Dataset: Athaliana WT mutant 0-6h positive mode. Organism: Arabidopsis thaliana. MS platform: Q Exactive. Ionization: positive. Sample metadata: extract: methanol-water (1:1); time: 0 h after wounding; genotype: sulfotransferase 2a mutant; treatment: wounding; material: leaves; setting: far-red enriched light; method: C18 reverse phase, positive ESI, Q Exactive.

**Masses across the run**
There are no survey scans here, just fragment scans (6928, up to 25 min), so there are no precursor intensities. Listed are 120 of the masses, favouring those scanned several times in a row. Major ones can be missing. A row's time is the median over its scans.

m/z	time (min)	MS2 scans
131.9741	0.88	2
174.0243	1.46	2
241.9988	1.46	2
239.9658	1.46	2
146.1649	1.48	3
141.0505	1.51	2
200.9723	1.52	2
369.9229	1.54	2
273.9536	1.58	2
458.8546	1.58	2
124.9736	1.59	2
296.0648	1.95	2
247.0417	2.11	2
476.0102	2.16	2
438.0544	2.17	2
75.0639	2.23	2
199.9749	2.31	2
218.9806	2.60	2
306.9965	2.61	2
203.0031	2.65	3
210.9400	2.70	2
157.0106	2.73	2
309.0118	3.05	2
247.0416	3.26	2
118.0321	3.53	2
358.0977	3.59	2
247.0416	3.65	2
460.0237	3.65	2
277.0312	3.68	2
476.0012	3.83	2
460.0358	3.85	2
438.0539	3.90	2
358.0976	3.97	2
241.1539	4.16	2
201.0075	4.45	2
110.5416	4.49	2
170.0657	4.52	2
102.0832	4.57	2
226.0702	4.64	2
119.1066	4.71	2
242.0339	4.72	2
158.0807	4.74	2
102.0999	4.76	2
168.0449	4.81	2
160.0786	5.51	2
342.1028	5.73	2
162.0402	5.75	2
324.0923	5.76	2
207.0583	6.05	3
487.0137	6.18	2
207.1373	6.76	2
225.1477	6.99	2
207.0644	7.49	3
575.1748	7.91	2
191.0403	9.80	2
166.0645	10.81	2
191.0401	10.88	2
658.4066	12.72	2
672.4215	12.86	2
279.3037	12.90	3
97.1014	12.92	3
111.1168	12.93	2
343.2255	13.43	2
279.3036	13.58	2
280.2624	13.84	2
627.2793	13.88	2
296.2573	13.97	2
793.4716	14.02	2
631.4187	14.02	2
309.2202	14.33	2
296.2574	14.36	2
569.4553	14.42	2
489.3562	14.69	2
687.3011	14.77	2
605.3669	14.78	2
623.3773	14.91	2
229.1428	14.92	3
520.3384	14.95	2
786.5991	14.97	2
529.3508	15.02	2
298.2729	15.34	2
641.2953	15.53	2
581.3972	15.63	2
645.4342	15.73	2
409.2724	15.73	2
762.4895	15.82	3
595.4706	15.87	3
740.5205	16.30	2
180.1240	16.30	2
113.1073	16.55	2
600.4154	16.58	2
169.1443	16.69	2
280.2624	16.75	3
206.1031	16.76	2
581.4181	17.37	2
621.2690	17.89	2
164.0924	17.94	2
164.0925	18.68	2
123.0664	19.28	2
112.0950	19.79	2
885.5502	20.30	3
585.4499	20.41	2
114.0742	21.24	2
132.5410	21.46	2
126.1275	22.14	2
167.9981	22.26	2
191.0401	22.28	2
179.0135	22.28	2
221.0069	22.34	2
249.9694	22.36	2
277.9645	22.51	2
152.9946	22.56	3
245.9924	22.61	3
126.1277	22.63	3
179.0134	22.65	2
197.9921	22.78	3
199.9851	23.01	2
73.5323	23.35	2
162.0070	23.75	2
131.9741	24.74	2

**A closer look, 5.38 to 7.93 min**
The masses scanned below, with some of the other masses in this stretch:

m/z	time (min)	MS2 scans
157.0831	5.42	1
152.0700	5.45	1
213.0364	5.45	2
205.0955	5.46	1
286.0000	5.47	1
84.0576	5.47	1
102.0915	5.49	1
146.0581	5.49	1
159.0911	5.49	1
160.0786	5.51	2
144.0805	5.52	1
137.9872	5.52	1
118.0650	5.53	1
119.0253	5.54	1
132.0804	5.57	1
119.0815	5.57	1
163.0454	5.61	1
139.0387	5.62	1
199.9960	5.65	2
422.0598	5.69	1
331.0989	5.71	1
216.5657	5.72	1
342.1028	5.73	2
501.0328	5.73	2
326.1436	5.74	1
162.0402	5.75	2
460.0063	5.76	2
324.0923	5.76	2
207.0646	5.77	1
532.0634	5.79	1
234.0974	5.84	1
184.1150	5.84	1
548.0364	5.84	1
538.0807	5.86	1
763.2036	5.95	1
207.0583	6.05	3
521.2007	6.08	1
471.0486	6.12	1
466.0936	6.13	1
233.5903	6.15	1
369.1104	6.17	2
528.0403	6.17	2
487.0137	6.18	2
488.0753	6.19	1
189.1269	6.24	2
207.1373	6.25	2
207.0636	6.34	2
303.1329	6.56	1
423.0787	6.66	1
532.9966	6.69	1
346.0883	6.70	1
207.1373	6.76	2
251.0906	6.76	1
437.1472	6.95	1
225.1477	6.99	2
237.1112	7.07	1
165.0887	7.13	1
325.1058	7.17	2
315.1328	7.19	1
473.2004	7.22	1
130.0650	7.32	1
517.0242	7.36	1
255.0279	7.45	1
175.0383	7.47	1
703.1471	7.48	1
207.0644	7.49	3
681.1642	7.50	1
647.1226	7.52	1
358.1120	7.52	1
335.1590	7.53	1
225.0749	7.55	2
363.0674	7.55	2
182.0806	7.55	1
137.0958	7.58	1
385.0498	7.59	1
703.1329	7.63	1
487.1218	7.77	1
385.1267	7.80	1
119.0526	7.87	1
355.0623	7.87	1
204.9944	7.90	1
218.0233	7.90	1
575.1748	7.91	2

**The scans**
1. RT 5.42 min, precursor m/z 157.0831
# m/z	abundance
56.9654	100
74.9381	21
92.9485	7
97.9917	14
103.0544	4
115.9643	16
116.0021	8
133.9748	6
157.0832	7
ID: Ion formula C6H14NaO3+; adduct and structure open. Another ion of the same compound would help confirm this. Much of the strong signal is not assigned to this ion.

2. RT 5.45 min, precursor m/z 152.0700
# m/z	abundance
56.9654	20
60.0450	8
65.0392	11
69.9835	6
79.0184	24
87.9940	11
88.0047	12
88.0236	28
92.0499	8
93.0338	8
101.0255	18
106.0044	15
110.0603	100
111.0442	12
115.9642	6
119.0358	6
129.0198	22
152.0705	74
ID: Likely formula C8H9NO2 ([M+H]+, ion C8H10NO2+).
Structure candidates for C8H9NO2 [M+H]+, most likely first:
Acetaminophen, CC(=O)Nc1ccc(O)cc1, p=0.24
not listed, p=0.76
Peak formulas, by exact mass:
152.0705: C8H10NO2+ (precursor)
111.0442: C6H7O2+ (loss of C2H3N)
110.0603: C6H8NO+ (loss of C2H2O)
93.0338: C6H5O+ (loss of C2H5NO)
92.0499: C6H6N+ (loss of C2H4O2)
79.0184: C5H3O+ (loss of C3H7NO)
65.0392: C5H5+ (loss of C3H5NO2)
60.0450: C2H6NO+ (loss of C6H4O)

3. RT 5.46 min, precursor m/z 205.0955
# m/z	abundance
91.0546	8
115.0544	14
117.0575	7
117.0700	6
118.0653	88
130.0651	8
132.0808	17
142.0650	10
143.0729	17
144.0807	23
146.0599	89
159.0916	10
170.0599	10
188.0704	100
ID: [M+H]+ of C11H12N2O2, probably Tryptophan, NC(Cc1c[nH]c2ccccc12)C(=O)O.
Structure candidates for C11H12N2O2 [M+H]+, most likely first:
Tryptophan, NC(Cc1c[nH]c2ccccc12)C(=O)O, p=0.85
not listed, p=0.15
Peak formulas, by exact mass:
188.0704: C11H10NO2+ (loss of NH3)
170.0599: C11H8NO+ (loss of H2O + NH3)
159.0916: C10H11N2+ tryptophan immonium
146.0599: C9H8NO+ (loss of C2H5NO)
144.0807: C10H10N+ (loss of CH3NO2)
143.0729: C10H9N+•
142.0650: C10H8N+ (loss of CH5NO2)
132.0808: C9H10N+ (loss of C2H3NO2)
130.0651: C9H8N+ indolylmethyl (quinolinium)
118.0653: C8H8N+ (loss of C3H5NO2)
117.0700: C9H9+ (loss of C2H4N2O2)
115.0544: C9H7+ (loss of C2H6N2O2)
91.0546: C7H7+

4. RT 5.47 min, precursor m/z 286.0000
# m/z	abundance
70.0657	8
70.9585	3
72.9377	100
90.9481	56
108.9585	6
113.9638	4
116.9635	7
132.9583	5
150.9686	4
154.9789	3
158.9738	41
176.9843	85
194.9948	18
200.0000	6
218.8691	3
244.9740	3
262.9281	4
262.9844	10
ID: Reads as inorganic or metal-containing ion.

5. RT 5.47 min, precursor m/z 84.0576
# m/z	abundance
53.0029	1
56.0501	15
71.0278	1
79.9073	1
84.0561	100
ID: Best ion formula, uncertain: C3H6N3+.

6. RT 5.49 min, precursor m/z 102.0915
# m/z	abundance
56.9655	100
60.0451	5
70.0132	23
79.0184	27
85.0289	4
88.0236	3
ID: Best ion formula, uncertain: C5H12NO+. Another ion of the same compound would help confirm this. Much of the strong signal is not assigned to this ion.

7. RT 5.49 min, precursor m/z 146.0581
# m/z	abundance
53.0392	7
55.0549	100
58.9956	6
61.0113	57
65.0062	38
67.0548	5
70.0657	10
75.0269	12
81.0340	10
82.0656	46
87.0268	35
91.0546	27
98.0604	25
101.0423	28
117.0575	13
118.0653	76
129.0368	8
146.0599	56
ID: By mass alone: 98.0604 C5H8NO+, 91.0546 C7H7+, 82.0656 C5H8N+, 81.0340 C5H5O+, 70.0657 C4H8N+, 67.0548 C5H7+, 55.0549 C4H7+, 53.0392 C4H5+. Commonly read as 91.0546 (benzyl or tropylium), though other structures fit. No formula scored well. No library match.

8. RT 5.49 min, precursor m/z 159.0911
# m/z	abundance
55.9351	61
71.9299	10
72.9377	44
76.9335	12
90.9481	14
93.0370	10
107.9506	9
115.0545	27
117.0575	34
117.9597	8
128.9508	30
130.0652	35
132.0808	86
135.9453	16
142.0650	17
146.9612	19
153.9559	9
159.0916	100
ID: Best ion formula, uncertain: C10H11N2+.

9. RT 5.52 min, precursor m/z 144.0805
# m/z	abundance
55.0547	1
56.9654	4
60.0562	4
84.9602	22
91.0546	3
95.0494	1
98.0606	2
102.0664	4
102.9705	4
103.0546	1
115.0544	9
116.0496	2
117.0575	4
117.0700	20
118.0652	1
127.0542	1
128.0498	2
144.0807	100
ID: Ion formula C10H10N+; adduct and structure open. May be an in-source fragment.

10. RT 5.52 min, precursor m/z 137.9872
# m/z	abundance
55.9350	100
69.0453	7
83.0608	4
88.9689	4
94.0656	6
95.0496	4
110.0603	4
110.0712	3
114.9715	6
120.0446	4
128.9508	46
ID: Reads as inorganic or metal-containing ion.

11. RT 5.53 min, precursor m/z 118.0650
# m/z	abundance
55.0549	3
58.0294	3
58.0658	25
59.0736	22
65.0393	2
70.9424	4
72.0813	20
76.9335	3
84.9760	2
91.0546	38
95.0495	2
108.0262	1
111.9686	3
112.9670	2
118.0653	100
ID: Ion formula C8H8N+; adduct and structure open. A better scan would help confirm this.

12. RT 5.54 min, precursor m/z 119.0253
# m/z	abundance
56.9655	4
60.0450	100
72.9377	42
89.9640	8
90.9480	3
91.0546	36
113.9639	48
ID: No formula scored well. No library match.

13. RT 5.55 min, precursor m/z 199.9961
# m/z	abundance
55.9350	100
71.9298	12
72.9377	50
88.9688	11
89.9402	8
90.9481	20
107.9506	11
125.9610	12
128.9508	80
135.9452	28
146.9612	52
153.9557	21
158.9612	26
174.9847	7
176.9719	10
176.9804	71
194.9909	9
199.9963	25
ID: Reads as inorganic or metal-containing ion.

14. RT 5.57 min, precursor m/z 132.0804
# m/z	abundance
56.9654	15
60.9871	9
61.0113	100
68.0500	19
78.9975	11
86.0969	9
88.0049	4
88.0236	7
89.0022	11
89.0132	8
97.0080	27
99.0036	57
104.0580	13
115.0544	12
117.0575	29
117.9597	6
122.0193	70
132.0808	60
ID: Ion formula C9H10N+; adduct and structure open. Much of the strong signal is not assigned to this ion.

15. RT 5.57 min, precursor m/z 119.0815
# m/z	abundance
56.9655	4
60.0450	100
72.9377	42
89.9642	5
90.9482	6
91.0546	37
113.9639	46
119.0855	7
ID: Best ion formula, uncertain: C4H11N2O2+. Much of the strong signal is not assigned to this ion.

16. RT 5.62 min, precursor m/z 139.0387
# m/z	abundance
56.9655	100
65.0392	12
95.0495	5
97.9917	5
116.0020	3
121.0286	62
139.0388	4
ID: Likely formula C7H6O3 ([M+H]+, ion C7H7O3+). Much of the strong signal is not assigned to this ion.

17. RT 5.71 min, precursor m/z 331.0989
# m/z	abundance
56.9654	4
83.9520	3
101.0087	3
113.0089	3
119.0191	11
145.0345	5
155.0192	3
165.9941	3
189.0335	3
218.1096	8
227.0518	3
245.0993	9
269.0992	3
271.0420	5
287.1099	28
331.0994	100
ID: Likely formula C12H20O9 ([M+Na]+, ion C12H20NaO9+).
Structure candidates for C12H20O9 [M+Na]+, most likely first:
CC(C)OC1OC(COC(=O)CC(=O)O)C(O)C(O)C1O (in silico), p=0.11
CCCOC1OC(COC(=O)CC(=O)O)C(O)C(O)C1O (in silico), p=0.06
not listed, p=0.83
Peak formulas, by exact mass:
331.0994: C12H20NaO9+ (precursor)
287.1099: C11H20NaO7+ (loss of CO2)
271.0420: C9H12NaO8+ (loss of C3H8O)
269.0992: C11H18NaO6+ (loss of CH2O3)
245.0993: C9H18NaO6+ (loss of C3H2O3)

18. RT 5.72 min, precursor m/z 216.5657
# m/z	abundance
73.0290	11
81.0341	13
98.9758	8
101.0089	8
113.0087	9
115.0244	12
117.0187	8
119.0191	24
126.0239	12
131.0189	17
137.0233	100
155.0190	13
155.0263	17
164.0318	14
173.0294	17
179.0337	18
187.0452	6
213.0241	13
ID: No formula scored well. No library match.

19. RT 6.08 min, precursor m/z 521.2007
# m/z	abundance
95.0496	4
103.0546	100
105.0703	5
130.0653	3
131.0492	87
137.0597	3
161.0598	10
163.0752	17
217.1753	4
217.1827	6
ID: Ion formula C26H33O11+; adduct and structure open.
Peak formulas, by exact mass:
163.0752: C10H11O2+
161.0598: C10H9O2+
131.0492: C9H7O+
105.0703: C8H9+
103.0546: C8H7+

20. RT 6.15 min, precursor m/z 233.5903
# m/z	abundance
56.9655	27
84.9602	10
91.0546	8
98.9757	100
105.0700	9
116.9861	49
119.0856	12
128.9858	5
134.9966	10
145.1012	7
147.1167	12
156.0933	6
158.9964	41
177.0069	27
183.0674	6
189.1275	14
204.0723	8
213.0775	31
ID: No formula scored well. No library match.

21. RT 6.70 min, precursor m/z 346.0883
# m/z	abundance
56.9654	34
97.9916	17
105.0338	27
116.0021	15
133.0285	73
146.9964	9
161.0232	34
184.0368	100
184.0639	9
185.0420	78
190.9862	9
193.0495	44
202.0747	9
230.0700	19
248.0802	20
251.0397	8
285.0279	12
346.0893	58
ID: Likely formula C15H17NO7 ([M+Na]+, ion C15H17NNaO7+).
Peak formulas, by exact mass:
346.0893: C15H17NNaO7+ (precursor)
193.0495: C10H9O4+
185.0420: C6H10NaO5+
184.0368: C9H7NNaO2+
161.0232: C9H5O3+
133.0285: C8H5O2+
105.0338: C7H5O+

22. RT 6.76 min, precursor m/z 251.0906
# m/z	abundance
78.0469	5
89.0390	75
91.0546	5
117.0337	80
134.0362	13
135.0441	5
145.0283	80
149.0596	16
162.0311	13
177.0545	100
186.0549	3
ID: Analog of IsoFerulic acid (COc1ccc(C=CC(=O)O)cc1O); mass difference +56.0262, +C3H4O. 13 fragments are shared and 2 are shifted. That gives C13H14O5 ([M+H]+). Treat the relationship as a lead only.
Peak formulas, by exact mass:
177.0545: C10H9O3+ (loss of C3H6O2)
162.0311: C9H6O3+•
149.0596: C9H9O2+
145.0283: C9H5O2+
135.0441: C8H7O2+
134.0362: C8H6O2+•
117.0337: C8H5O+
91.0546: C7H7+
89.0390: C7H5+

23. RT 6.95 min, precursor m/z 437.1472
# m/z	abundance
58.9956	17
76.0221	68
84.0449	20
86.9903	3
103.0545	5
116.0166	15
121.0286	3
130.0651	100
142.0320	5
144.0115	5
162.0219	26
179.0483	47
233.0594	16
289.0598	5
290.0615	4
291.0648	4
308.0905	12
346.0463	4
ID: C19H24N4O6S, [M+H]+: O=C(O)CNC(=O)C(CS)NC(=O)CCC(NCc1c[nH]c2ccccc12)C(=O)O or an isomer (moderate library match).
Peak formulas, by exact mass:
308.0905: C16H12N4O3+•
162.0219: C5H8NO3S+
144.0115: C5H6NO2S+
142.0320: C6H8NOS+
130.0651: C9H8N+
116.0166: C4H6NOS+
84.0449: C4H6NO+
76.0221: C2H6NS+

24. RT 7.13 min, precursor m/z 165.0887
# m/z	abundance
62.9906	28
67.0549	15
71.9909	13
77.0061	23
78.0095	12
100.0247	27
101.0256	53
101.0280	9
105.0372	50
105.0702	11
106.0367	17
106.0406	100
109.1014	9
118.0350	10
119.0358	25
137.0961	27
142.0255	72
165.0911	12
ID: Best ion formula, uncertain: C10H13O2+. Much of the strong signal is not assigned to this ion.

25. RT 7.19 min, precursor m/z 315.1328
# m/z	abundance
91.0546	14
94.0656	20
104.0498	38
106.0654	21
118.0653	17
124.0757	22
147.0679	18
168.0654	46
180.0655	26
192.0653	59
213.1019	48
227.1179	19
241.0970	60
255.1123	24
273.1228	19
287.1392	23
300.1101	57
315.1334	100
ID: Formula C17H18N2O4 ([M+H]+), rings plus double bonds: 10. No structure assigned.
Peak formulas, by exact mass:
315.1334: C17H19N2O4+ (precursor)
300.1101: C16H16N2O4+•
287.1392: C16H19N2O3+ (loss of CO)
241.0970: C14H13N2O2+ (loss of C3H6O2)
227.1179: C14H15N2O+ (loss of C3H4O3)
213.1019: C13H13N2O+
192.0653: C10H10NO3+
180.0655: C9H10NO3+
168.0654: C8H10NO3+
147.0679: C9H9NO+•
124.0757: C7H10NO+
118.0653: C8H8N+
106.0654: C7H8N+
104.0498: C7H6N+
94.0656: C6H8N+
91.0546: C7H7+

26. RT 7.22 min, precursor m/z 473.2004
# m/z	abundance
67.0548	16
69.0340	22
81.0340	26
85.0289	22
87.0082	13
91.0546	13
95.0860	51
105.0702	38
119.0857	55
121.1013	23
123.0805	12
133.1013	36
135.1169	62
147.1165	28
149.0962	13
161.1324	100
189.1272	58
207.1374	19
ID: Likely formula C22H32O11 ([M+H]+, ion C22H33O11+).
Peak formulas, by exact mass:
189.1272: C13H17O+
161.1324: C12H17+
149.0962: C10H13O+
147.1165: C11H15+
135.1169: C10H15+
133.1013: C10H13+
123.0805: C8H11O+
121.1013: C9H13+
119.0857: C9H11+
105.0702: C8H9+
95.0860: C7H11+
91.0546: C7H7+
87.0082: C3H3O3+
85.0289: C4H5O2+
81.0340: C5H5O+
69.0340: C4H5O+
67.0548: C5H7+

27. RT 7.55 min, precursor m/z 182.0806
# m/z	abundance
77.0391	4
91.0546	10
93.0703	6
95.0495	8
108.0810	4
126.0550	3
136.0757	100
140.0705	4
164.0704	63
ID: Level 3: related to the [M+H-H2O]+ ion of 3,4-dihydroxyphenylglycol, OCC(O)c1ccc(O)c(O)c1, with +CH3N (+29.0265 Da). (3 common, 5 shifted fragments) Ion formula C9H12NO3+. The formula is firmer than the structure.
Peak formulas, by exact mass:
164.0704: C9H10NO2+ (loss of H2O)
140.0705: C7H10NO2+ (loss of C2H2O)
136.0757: C8H10NO+ (loss of CH2O2)
108.0810: C7H10N+ (loss of C2H2O3)
95.0495: C6H7O+ (loss of C3H5NO2)
93.0703: C7H9+ (loss of C2H3NO3)

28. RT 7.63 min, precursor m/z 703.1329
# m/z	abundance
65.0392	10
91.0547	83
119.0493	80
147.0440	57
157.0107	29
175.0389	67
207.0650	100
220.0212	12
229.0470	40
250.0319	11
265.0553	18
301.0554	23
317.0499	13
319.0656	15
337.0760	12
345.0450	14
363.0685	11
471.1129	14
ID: Best formula C26H29F3O19 as [M+H]+; not identified further.
Peak formulas, by exact mass:
301.0554: C12H13O9+
265.0553: C9H13O9+
250.0319: C8H10O9+•
220.0212: C7H8O8+•
207.0650: C11H11O4+
175.0389: C10H7O3+
147.0440: C9H7O2+
119.0493: C8H7O+

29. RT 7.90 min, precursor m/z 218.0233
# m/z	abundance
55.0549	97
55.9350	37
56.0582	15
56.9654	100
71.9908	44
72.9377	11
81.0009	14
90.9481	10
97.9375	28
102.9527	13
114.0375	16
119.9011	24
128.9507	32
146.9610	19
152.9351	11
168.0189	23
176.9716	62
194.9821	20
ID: By mass alone: 55.0549 C4H7+. No formula scored well. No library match.

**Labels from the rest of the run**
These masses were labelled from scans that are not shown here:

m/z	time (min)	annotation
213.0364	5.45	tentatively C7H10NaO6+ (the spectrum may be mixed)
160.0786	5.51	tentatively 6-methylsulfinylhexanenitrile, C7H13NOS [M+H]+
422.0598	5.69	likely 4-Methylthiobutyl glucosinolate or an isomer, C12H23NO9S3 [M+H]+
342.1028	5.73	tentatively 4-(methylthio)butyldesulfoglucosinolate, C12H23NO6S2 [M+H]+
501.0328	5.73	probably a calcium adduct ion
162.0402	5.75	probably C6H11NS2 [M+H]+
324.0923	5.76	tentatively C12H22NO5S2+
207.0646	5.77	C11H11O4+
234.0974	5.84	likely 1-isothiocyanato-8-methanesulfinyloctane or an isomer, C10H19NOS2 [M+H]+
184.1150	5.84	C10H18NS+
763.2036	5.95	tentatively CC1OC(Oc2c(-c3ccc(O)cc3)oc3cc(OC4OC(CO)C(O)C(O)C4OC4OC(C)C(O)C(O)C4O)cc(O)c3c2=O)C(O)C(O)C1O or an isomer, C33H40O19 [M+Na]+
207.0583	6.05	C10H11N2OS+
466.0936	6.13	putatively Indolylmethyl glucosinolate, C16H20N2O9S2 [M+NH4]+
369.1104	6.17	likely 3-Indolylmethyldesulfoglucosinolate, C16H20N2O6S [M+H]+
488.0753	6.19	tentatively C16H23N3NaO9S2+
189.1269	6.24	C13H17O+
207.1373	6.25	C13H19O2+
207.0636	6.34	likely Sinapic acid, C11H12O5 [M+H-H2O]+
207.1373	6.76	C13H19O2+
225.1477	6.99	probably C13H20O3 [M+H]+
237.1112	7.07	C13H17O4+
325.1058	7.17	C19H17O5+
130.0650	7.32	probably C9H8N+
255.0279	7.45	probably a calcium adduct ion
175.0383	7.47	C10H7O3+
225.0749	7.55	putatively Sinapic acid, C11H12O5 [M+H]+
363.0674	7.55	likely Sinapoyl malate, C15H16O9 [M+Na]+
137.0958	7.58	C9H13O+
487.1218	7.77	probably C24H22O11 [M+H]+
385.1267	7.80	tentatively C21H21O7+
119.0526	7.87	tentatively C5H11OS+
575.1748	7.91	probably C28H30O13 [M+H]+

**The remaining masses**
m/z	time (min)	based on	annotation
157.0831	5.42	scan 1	probably C6H14NaO3+ (the spectrum may be mixed)
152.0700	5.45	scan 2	probably C8H9NO2 [M+H]+
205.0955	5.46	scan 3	likely Tryptophan, C11H12N2O2 [M+H]+
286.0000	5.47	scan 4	probably an inorganic or metal-containing ion
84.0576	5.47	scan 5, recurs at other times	tentatively C3H6N3+ (perhaps background, or a peak's tail)
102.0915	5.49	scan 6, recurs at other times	tentatively C5H12NO+ (the spectrum may be mixed) (perhaps background, or a peak's tail)
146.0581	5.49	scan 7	unassigned
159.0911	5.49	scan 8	tentatively C10H11N2+
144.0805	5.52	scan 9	probably C10H10N+
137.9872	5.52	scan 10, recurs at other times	probably an inorganic or metal-containing ion (perhaps background, or a peak's tail)
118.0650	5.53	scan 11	probably C8H8N+
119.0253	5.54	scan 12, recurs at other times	unassigned (perhaps background, or a peak's tail)
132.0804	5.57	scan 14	probably C9H10N+ (the spectrum may be mixed)
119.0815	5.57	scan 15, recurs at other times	tentatively C4H11N2O2+ (the spectrum may be mixed) (perhaps background, or a peak's tail)
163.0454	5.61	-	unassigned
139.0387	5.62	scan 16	probably C7H6O3 [M+H]+ (the spectrum may be mixed)
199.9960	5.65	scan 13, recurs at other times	probably an inorganic or metal-containing ion (perhaps background, or a peak's tail)
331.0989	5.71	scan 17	probably C12H20O9 [M+Na]+
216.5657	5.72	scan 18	unassigned
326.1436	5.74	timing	probably [M+NH4]+ of the molecule that gives 331.0989 (C12H20O9)
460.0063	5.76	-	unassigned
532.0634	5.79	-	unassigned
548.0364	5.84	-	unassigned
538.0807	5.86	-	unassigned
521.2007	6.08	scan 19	C26H33O11+
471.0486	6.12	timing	probably [M+Na]+ of the molecule that gives 466.0936 (putatively Indolylmethyl glucosinolate)
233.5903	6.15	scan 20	unassigned
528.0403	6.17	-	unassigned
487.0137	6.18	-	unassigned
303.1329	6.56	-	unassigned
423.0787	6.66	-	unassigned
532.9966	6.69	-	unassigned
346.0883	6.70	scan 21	probably C15H17NO7 [M+Na]+
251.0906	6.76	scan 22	probably C13H14O5 [M+H]+
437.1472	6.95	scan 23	tentatively O=C(O)CNC(=O)C(CS)NC(=O)CCC(NCc1c[nH]c2ccccc12)C(=O)O or an isomer, C19H24N4O6S [M+H]+
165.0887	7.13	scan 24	tentatively C10H13O2+ (the spectrum may be mixed)
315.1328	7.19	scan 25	probably C17H18N2O4 [M+H]+
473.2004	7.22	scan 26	probably C22H32O11 [M+H]+
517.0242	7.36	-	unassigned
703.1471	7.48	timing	probably [2M+Na]+ of the molecule that gives 363.0674 (likely Sinapoyl malate)
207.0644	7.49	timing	probably [M+H-H2O]+ of the molecule that gives 225.0749 (putatively Sinapic acid)
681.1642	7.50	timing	probably [2M+H]+ of the molecule that gives 363.0674 (likely Sinapoyl malate)
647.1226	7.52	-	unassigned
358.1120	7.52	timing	probably [M+NH4]+ of the molecule that gives 363.0674 (likely Sinapoyl malate)
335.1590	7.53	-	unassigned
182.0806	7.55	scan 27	C9H12NO3+
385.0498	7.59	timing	probably [M+2Na-H]+ of the molecule that gives 363.0674 (likely Sinapoyl malate)
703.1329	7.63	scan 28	probably C26H29F3O19 [M+H]+
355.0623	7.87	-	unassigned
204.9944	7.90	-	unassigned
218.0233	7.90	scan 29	unassigned

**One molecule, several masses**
- At 5.71 min, 2 masses probably come from one molecule, C12H20O9: 331.0989 [M+Na]+ and 326.1436 [M+NH4]+.
- At 6.13 min, 2 masses probably come from one molecule, putatively Indolylmethyl glucosinolate (C16H20N2O9S2): 466.0936 [M+NH4]+ and 471.0486 [M+Na]+.
- At 7.55 min, 2 masses probably come from one molecule, putatively Sinapic acid (C11H12O5): 225.0749 [M+H]+ and 207.0644 [M+H-H2O]+.
- At 7.55 min, 5 masses probably come from one molecule, likely Sinapoyl malate (C15H16O9): 363.0674 [M+Na]+, 358.1120 [M+NH4]+, 385.0498 [M+2Na-H]+, 681.1642 [2M+H]+ and 703.1471 [2M+Na]+.